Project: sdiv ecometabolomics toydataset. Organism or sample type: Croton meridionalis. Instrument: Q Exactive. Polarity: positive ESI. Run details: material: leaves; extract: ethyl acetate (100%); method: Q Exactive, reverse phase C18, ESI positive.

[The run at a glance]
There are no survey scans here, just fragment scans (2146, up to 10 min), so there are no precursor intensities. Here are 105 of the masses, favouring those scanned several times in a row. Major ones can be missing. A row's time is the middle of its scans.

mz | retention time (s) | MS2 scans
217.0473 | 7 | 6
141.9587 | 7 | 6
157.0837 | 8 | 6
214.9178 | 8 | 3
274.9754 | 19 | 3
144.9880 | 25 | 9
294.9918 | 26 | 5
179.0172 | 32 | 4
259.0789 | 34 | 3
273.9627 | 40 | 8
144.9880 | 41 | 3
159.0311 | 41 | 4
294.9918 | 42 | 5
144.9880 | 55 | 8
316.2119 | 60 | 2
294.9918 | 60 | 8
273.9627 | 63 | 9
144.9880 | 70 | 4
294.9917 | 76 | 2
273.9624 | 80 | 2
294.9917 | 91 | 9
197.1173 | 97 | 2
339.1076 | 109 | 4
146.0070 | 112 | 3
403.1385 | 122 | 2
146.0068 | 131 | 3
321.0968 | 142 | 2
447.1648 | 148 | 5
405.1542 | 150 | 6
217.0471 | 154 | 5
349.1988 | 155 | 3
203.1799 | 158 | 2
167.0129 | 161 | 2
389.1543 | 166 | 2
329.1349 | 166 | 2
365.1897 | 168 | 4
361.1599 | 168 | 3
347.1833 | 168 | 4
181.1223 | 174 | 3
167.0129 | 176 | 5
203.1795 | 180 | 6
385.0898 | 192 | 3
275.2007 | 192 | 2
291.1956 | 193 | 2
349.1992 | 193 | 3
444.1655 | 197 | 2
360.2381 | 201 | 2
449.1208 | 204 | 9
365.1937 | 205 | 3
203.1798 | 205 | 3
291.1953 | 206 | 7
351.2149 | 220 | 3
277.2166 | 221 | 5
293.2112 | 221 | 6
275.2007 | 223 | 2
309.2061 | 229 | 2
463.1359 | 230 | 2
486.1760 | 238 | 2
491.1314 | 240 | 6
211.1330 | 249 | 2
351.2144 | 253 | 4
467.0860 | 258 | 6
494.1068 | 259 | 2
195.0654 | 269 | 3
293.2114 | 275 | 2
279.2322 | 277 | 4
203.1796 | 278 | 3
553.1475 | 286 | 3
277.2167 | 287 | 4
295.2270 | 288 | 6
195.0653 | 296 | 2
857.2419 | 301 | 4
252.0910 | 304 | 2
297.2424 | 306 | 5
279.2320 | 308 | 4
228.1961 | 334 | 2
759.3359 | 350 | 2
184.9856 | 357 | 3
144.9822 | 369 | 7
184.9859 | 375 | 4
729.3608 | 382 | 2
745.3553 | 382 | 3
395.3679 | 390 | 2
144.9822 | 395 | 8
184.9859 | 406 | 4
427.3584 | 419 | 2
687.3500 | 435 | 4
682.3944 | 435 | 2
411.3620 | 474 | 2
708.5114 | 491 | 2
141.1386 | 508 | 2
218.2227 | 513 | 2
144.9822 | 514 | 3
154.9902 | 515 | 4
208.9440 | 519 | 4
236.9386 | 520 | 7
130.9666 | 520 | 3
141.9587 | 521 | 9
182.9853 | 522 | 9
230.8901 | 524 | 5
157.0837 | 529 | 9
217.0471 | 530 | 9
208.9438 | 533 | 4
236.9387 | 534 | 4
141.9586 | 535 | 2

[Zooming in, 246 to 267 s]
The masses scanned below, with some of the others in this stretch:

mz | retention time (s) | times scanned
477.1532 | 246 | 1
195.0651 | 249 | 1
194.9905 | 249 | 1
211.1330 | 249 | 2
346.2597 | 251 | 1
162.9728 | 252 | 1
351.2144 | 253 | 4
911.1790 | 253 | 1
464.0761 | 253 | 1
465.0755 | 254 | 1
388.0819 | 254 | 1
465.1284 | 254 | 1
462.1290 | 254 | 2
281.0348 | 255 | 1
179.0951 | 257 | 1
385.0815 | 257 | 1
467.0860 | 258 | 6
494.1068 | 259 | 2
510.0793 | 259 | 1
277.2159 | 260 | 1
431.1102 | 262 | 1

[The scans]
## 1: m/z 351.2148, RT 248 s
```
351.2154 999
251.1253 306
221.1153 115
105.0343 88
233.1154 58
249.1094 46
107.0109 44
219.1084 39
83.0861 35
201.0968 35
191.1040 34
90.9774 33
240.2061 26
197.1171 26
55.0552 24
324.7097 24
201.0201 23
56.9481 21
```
Best ion formula, uncertain: C18H32NaO5+. This scan alone may not settle the call. (p = 0.69).
Annotated peaks: 351.2154 = C18H32NaO5+ precursor; 251.1253 = C12H20NaO4+; 249.1094 = C12H18NaO4+; 233.1154 = C12H18NaO3+; 221.1153 = C11H18NaO3+; 197.1171 = C11H17O3+; 191.1040 = C10H16NaO2+; 107.0109 = C4H4NaO2+; 105.0343 = C7H5O+; 83.0861 = C6H11+; 55.0552 = C4H7+

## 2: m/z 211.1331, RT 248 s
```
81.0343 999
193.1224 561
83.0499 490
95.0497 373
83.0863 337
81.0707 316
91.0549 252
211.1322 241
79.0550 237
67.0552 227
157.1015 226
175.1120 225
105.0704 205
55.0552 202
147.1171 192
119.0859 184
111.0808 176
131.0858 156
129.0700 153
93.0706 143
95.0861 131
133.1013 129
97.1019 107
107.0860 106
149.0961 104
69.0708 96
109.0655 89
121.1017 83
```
Composition C12H19O3+; not identified further. (p = 1.00).
Annotated peaks: 211.1322 = C12H19O3+ precursor; 193.1224 = C12H17O2+ (loss of H2O); 175.1120 = C12H15O+ (loss of 2 H2O); 157.1015 = C12H13+ (loss of 3 H2O); 149.0961 = C10H13O+ (loss of C2H6O2); 147.1171 = C11H15+ (loss of CH2O2 + H2O); 133.1013 = C10H13+ (loss of C2H6O3); 131.0858 = C10H11+; 129.0700 = C10H9+; 121.1017 = C9H13+ (loss of C3H6O3); 119.0859 = C9H11+ (loss of C3H8O3); 111.0808 = C7H11O+; 109.0655 = C7H9O+; 107.0860 = C8H11+; 105.0704 = C8H9+; 97.1019 = C7H13+; 95.0861 = C7H11+; 95.0497 = C6H7O+; 93.0706 = C7H9+; 91.0549 = C7H7+; 83.0863 = C6H11+; 83.0499 = C5H7O+; 81.0707 = C6H9+; 81.0343 = C5H5O+; 79.0550 = C6H7+; 69.0708 = C5H9+; 67.0552 = C5H7+; 55.0552 = C4H7+

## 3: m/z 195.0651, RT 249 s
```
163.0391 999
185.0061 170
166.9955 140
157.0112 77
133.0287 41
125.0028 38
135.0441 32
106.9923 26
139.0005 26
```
Composition C10H11O4+; not identified further. Possibly formed in the source. (p = 1.00).
Annotated peaks: 163.0391 = C9H7O3+ (loss of CH4O); 133.0287 = C8H5O2+ (loss of C2H6O2)

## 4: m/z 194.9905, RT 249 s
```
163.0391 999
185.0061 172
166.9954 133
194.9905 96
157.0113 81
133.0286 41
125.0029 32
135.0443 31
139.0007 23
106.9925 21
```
Probably not a sample metabolite as such: calcium adduct ion, CaC6H7N2OS+. (p = 0.76)

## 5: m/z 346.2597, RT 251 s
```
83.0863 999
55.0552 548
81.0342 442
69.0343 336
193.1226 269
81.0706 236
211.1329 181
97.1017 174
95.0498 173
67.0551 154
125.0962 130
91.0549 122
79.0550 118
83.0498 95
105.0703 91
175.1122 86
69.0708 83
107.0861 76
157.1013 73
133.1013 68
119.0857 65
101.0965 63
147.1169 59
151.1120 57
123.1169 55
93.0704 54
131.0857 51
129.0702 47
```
Likely formula C18H32O5 ([M+NH4]+, ion C18H36NO5+). (p = 0.95).
Annotated peaks: 175.1122 = C12H15O+; 157.1013 = C12H13+; 151.1120 = C10H15O+; 147.1169 = C11H15+; 133.1013 = C10H13+; 131.0857 = C10H11+; 129.0702 = C10H9+; 125.0962 = C8H13O+; 123.1169 = C9H15+; 119.0857 = C9H11+; 107.0861 = C8H11+; 105.0703 = C8H9+; 101.0965 = C6H13O+; 97.1017 = C7H13+; 95.0498 = C6H7O+; 93.0704 = C7H9+; 91.0549 = C7H7+; 83.0863 = C6H11+; 83.0498 = C5H7O+; 81.0706 = C6H9+; 81.0342 = C5H5O+; 79.0550 = C6H7+; 69.0708 = C5H9+; 69.0343 = C4H5O+; 67.0551 = C5H7+; 55.0552 = C4H7+

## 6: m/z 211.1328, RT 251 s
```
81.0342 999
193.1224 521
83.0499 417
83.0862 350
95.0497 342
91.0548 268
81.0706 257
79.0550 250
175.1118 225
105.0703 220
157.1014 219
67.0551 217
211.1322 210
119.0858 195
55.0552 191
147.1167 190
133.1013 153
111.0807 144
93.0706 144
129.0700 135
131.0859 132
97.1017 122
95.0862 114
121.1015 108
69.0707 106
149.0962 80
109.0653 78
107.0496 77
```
Composition C12H19O3+; not identified further. (p = 1.00).
Annotated peaks: 211.1322 = C12H19O3+ precursor; 193.1224 = C12H17O2+ (loss of H2O); 175.1118 = C12H15O+ (loss of 2 H2O); 157.1014 = C12H13+ (loss of 3 H2O); 149.0962 = C10H13O+ (loss of C2H6O2); 147.1167 = C11H15+ (loss of CH2O2 + H2O); 133.1013 = C10H13+ (loss of C2H6O3); 131.0859 = C10H11+; 129.0700 = C10H9+; 121.1015 = C9H13+ (loss of C3H6O3); 119.0858 = C9H11+ (loss of C3H8O3); 111.0807 = C7H11O+; 109.0653 = C7H9O+; 107.0496 = C7H7O+; 105.0703 = C8H9+; 97.1017 = C7H13+; 95.0862 = C7H11+; 95.0497 = C6H7O+; 93.0706 = C7H9+; 91.0548 = C7H7+; 83.0862 = C6H11+; 83.0499 = C5H7O+; 81.0706 = C6H9+; 81.0342 = C5H5O+; 79.0550 = C6H7+; 69.0707 = C5H9+; 67.0551 = C5H7+; 55.0552 = C4H7+

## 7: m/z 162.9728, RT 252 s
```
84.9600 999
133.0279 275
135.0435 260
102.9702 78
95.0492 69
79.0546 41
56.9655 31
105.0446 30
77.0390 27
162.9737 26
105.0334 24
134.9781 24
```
Probably not a sample metabolite as such: calcium adduct ion, CaC3H7O3S+. (p = 0.60)

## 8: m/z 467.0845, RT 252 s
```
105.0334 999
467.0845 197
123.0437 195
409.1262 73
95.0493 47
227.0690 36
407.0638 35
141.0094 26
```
Likely formula C23H21ClO7 ([M+Na]+, ion C23H21ClNaO7+). (p = 0.93). Class: Benzene and substituted derivatives.
Ranked candidates for C23H21ClO7 [M+Na]+: 16% CC(=O)OC1C(COC(=O)c2ccccc2)=CC(Cl)C(O)C1OC(=O)c1ccccc1; 12% CC(=O)OC1C(OC(=O)c2ccccc2)C=CC(Cl)C1(O)COC(=O)c1ccccc1 (in silico); 6% CC(=O)OC1C=CC(Cl)C(O)(COC(=O)c2ccccc2)C1OC(=O)c1ccccc1 (in silico); 66% none of these
Annotated peaks: 467.0845 = C23H21ClNaO7+ precursor; 123.0437 = C7H7O2+; 105.0334 = C7H5O+; 95.0493 = C6H7O+

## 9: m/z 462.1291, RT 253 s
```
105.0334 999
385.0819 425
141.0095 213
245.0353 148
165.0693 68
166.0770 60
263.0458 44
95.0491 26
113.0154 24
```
Elutes with scan 8, and the two masses fit one molecule, C23H21ClO7, as [M+Na]+ there and [M+NH4]+ here. So this ion is probably C23H25ClNO7+.
Annotated peaks: 165.0693 = C7H14ClO2+; 105.0334 = C7H5O+

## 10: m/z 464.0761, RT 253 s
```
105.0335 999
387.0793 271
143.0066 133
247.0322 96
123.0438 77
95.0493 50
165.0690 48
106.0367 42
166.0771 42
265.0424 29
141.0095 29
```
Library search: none. Candidate ion formulas, none certain: C19H18N3O9S+, score 0.43.

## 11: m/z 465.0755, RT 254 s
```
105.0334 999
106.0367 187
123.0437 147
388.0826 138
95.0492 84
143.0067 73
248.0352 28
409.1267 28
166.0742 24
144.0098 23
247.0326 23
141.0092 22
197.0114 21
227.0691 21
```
[M+H]+ of C23H16N2O7S; best candidate, uncertain: O=C(CN1C(=C(O)c2ccccc2)C(=O)c2ccccc2S1(=O)=O)c1ccc([N+](=O)[O-])cc1. (p = 0.57).
Annotated peaks: 388.0826 = C22H14NO6+ (loss of CH3NOS); 123.0437 = C7H7O2+; 105.0334 = C7H5O+; 95.0492 = C6H7O+

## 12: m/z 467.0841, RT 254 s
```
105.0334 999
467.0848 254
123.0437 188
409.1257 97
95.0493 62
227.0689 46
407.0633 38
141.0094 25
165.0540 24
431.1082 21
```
Likely formula C23H21ClO7 ([M+Na]+, ion C23H21ClNaO7+). (p = 0.93). Class: Benzene and substituted derivatives.
Ranked candidates for C23H21ClO7 [M+Na]+: 16% CC(=O)OC1C(COC(=O)c2ccccc2)=CC(Cl)C(O)C1OC(=O)c1ccccc1; 12% CC(=O)OC1C(OC(=O)c2ccccc2)C=CC(Cl)C1(O)COC(=O)c1ccccc1 (in silico); 6% CC(=O)OC1C=CC(Cl)C(O)(COC(=O)c2ccccc2)C1OC(=O)c1ccccc1 (in silico); 66% none of these
Annotated peaks: 467.0848 = C23H21ClNaO7+ precursor; 123.0437 = C7H7O2+; 105.0334 = C7H5O+; 95.0493 = C6H7O+

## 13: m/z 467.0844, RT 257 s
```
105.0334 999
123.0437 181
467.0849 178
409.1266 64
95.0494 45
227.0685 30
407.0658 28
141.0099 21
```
Likely formula C23H21ClO7 ([M+Na]+, ion C23H21ClNaO7+). (p = 0.93). Class: Benzene and substituted derivatives.
Ranked candidates for C23H21ClO7 [M+Na]+: 16% CC(=O)OC1C(COC(=O)c2ccccc2)=CC(Cl)C(O)C1OC(=O)c1ccccc1; 12% CC(=O)OC1C(OC(=O)c2ccccc2)C=CC(Cl)C1(O)COC(=O)c1ccccc1 (in silico); 6% CC(=O)OC1C=CC(Cl)C(O)(COC(=O)c2ccccc2)C1OC(=O)c1ccccc1 (in silico); 66% none of these
Annotated peaks: 467.0849 = C23H21ClNaO7+ precursor; 123.0437 = C7H7O2+; 105.0334 = C7H5O+; 95.0494 = C6H7O+

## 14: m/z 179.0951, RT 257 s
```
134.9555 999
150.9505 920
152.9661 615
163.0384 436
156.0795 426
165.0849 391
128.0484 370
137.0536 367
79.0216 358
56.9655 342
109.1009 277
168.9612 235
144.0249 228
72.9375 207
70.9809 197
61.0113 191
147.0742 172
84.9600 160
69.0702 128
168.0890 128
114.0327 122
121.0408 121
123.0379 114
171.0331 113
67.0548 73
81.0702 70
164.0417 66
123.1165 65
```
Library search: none. No formula scored well. Low-mass fragments fit 109.1009 C8H13+, 69.0702 C5H9+.

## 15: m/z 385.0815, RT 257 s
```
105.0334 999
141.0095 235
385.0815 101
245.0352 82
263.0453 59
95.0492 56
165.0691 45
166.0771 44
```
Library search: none. Candidate ion formulas, none certain: C14H17N4O7S+, score 0.68; C17H16F3N2O3S+, score 0.18. If right, neutral C14H16N4O7S, [M+H]+. If C14H17N4O7S+: assigned ions: 263.0453 C7H11N4O5S+, 245.0352 C7H9N4O4S+, 105.0334 C7H5O+, 95.0492 C6H7O+.

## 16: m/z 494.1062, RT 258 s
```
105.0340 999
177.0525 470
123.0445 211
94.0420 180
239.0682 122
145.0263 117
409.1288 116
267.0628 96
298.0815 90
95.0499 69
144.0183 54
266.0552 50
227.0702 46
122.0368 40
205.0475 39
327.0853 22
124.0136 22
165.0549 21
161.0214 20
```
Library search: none. Candidate ion formulas, none certain: C23H21NNaO10+, score 0.28; C23H19F3NO8+, score 0.09. Low-mass fragments fit 95.0499 C6H7O+.

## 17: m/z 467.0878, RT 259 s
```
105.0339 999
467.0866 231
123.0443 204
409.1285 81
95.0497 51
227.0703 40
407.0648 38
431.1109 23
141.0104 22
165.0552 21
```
Likely formula C23H21ClO7 ([M+Na]+, ion C23H21ClNaO7+). (p = 0.93). Class: Benzene and substituted derivatives.
Ranked candidates for C23H21ClO7 [M+Na]+: 16% CC(=O)OC1C(COC(=O)c2ccccc2)=CC(Cl)C(O)C1OC(=O)c1ccccc1; 12% CC(=O)OC1C(OC(=O)c2ccccc2)C=CC(Cl)C1(O)COC(=O)c1ccccc1 (in silico); 6% CC(=O)OC1C=CC(Cl)C(O)(COC(=O)c2ccccc2)C1OC(=O)c1ccccc1 (in silico); 66% none of these
Annotated peaks: 467.0866 = C23H21ClNaO7+ precursor; 409.1285 = C23H21O7+ (loss of ClNa); 227.0703 = C14H11O3+; 123.0443 = C7H7O2+; 105.0339 = C7H5O+; 95.0497 = C6H7O+

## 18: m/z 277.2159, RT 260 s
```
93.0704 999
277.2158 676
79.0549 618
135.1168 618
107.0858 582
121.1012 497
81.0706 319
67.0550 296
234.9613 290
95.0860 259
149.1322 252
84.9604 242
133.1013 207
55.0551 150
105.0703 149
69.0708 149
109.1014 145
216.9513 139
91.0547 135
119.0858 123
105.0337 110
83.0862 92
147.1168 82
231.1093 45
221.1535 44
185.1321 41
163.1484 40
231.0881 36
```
Composition C18H29O2+; not identified further. (p = 1.00).
Annotated peaks: 277.2158 = C18H29O2+ precursor; 221.1535 = C14H21O2+ (loss of C4H8); 163.1484 = C12H19+; 149.1322 = C11H17+; 147.1168 = C11H15+; 135.1168 = C10H15+; 133.1013 = C10H13+; 121.1012 = C9H13+; 119.0858 = C9H11+; 109.1014 = C8H13+; 107.0858 = C8H11+; 105.0703 = C8H9+; 105.0337 = C7H5O+; 95.0860 = C7H11+; 93.0704 = C7H9+; 91.0547 = C7H7+; 83.0862 = C6H11+; 81.0706 = C6H9+; 79.0549 = C6H7+; 69.0708 = C5H9+; 67.0550 = C5H7+; 55.0551 = C4H7+

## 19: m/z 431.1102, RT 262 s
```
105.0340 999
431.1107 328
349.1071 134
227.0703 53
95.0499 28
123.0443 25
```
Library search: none. Candidate ion formulas, none certain: C23H20NaO7+, score 0.64. If right, neutral C23H20O7, [M+Na]+. If C23H20NaO7+: fragments: 227.0703 C14H11O3+, 105.0340 C7H5O+.

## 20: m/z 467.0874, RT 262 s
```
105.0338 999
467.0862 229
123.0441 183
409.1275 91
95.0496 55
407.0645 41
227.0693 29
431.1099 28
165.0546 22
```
Likely formula C23H21ClO7 ([M+Na]+, ion C23H21ClNaO7+). (p = 0.93). Class: Benzene and substituted derivatives.
Ranked candidates for C23H21ClO7 [M+Na]+: 16% CC(=O)OC1C(COC(=O)c2ccccc2)=CC(Cl)C(O)C1OC(=O)c1ccccc1; 12% CC(=O)OC1C(OC(=O)c2ccccc2)C=CC(Cl)C1(O)COC(=O)c1ccccc1 (in silico); 6% CC(=O)OC1C=CC(Cl)C(O)(COC(=O)c2ccccc2)C1OC(=O)c1ccccc1 (in silico); 66% none of these
Annotated peaks: 467.0862 = C23H21ClNaO7+ precursor; 123.0441 = C7H7O2+; 105.0338 = C7H5O+; 95.0496 = C6H7O+

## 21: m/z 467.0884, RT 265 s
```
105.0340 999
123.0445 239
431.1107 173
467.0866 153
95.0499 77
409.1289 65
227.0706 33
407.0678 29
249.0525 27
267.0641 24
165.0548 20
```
Likely formula C23H21ClO7 ([M+Na]+, ion C23H21ClNaO7+). (p = 0.93). Class: Benzene and substituted derivatives.
Ranked candidates for C23H21ClO7 [M+Na]+: 16% CC(=O)OC1C(COC(=O)c2ccccc2)=CC(Cl)C(O)C1OC(=O)c1ccccc1; 12% CC(=O)OC1C(OC(=O)c2ccccc2)C=CC(Cl)C1(O)COC(=O)c1ccccc1 (in silico); 6% CC(=O)OC1C=CC(Cl)C(O)(COC(=O)c2ccccc2)C1OC(=O)c1ccccc1 (in silico); 66% none of these
Annotated peaks: 467.0866 = C23H21ClNaO7+ precursor; 431.1107 = C23H20NaO7+ (loss of HCl); 409.1289 = C23H21O7+ (loss of ClNa); 123.0445 = C7H7O2+; 105.0340 = C7H5O+; 95.0499 = C6H7O+

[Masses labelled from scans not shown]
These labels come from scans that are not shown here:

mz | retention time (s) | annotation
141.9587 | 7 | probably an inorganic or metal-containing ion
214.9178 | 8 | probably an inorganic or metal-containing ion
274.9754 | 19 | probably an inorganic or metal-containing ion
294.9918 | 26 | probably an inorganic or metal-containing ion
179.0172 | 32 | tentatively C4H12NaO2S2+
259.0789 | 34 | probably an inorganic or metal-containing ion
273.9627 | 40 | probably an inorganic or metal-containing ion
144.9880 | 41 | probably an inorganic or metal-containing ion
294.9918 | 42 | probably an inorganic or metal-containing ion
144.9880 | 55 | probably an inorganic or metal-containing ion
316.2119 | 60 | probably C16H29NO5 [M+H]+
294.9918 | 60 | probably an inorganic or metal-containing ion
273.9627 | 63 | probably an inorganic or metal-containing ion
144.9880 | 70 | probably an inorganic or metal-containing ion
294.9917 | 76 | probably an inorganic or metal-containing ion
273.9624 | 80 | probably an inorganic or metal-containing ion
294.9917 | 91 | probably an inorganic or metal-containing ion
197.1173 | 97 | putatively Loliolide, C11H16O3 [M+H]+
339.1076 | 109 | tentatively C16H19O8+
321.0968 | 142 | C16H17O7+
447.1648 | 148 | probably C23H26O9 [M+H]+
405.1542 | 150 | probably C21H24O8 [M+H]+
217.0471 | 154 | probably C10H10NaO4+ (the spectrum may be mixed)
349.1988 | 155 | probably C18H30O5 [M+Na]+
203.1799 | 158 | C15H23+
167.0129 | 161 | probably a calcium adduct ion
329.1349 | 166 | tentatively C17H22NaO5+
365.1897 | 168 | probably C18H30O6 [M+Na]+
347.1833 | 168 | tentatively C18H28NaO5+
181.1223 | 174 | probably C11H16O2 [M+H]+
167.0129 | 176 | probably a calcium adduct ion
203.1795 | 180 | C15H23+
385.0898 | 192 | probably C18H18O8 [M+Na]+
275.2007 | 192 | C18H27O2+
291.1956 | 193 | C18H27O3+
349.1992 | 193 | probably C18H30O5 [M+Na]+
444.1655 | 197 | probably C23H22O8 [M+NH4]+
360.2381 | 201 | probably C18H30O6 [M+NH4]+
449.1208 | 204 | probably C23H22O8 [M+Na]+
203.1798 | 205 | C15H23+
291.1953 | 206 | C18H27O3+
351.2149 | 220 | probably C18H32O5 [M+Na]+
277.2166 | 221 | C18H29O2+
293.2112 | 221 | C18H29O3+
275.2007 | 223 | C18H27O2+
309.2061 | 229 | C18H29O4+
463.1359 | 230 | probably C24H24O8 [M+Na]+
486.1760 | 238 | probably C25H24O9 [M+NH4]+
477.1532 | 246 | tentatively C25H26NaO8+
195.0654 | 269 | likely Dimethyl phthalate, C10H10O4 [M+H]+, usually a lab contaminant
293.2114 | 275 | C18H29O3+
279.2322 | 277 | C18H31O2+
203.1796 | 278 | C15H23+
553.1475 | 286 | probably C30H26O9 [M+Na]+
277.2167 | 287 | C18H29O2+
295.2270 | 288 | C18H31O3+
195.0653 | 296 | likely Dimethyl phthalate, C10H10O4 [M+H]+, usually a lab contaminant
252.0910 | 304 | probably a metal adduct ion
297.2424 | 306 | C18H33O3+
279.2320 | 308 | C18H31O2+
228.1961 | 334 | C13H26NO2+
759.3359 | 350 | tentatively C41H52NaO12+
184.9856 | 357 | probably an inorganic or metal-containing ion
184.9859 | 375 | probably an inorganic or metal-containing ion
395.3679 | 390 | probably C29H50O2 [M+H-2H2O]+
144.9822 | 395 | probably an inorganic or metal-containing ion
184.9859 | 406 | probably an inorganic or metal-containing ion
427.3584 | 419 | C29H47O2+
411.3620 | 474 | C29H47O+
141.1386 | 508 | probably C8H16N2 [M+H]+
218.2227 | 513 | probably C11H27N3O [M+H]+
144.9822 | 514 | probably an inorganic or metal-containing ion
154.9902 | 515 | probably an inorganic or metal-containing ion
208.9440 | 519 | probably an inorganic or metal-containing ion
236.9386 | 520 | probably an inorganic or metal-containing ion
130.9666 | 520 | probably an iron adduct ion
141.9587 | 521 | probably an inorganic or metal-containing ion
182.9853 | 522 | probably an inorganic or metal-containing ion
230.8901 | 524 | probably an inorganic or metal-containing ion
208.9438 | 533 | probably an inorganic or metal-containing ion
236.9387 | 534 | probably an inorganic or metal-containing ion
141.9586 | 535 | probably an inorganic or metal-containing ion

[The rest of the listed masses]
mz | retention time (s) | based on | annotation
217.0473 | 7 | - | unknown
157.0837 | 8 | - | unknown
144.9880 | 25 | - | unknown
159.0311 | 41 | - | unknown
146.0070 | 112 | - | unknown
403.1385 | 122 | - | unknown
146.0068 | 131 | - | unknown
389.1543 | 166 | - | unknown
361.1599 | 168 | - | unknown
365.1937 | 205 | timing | probably [M+Na]+ of the molecule that gives 360.2381 (C18H30O6)
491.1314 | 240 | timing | probably [M+Na]+ of the molecule that gives 486.1760 (C25H24O9)
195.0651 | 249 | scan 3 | C10H11O4+
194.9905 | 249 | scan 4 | probably a calcium adduct ion
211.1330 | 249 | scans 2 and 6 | C12H19O3+
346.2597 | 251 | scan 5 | probably C18H32O5 [M+NH4]+
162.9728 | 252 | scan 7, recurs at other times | probably a calcium adduct ion (perhaps background, or a peak's tail)
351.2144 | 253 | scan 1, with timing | probably [M+Na]+ of the molecule that gives 346.2597 (C18H32O5)
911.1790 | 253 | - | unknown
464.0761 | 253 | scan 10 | unknown
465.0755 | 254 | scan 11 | tentatively O=C(CN1C(=C(O)c2ccccc2)C(=O)c2ccccc2S1(=O)=O)c1ccc([N+](=O)[O-])cc1, C23H16N2O7S [M+H]+
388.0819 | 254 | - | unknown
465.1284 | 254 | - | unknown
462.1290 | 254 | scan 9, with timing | probably [M+NH4]+ of the molecule that gives 467.0860 (C23H21ClO7)
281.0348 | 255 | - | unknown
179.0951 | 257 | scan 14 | unknown
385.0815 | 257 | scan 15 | unknown
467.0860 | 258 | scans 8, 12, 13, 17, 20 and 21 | probably C23H21ClO7 [M+Na]+
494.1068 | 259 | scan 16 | unknown
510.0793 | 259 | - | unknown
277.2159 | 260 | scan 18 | C18H29O2+
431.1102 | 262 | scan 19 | unknown
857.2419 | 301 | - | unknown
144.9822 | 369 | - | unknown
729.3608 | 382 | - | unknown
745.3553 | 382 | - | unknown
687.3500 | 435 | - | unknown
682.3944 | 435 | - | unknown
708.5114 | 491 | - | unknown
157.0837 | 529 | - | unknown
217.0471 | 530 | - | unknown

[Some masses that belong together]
- At 201 s, 2 masses probably come from one molecule, C18H30O6: 360.2381 [M+NH4]+ and 365.1937 [M+Na]+.
- At 238 s, 2 masses probably come from one molecule, C25H24O9: 486.1760 [M+NH4]+ and 491.1314 [M+Na]+.
- At 251 s, 2 masses probably come from one molecule, C18H32O5: 346.2597 [M+NH4]+ and 351.2144 [M+Na]+.
- At 258 s, 2 masses probably come from one molecule, C23H21ClO7: 467.0860 [M+Na]+ and 462.1290 [M+NH4]+.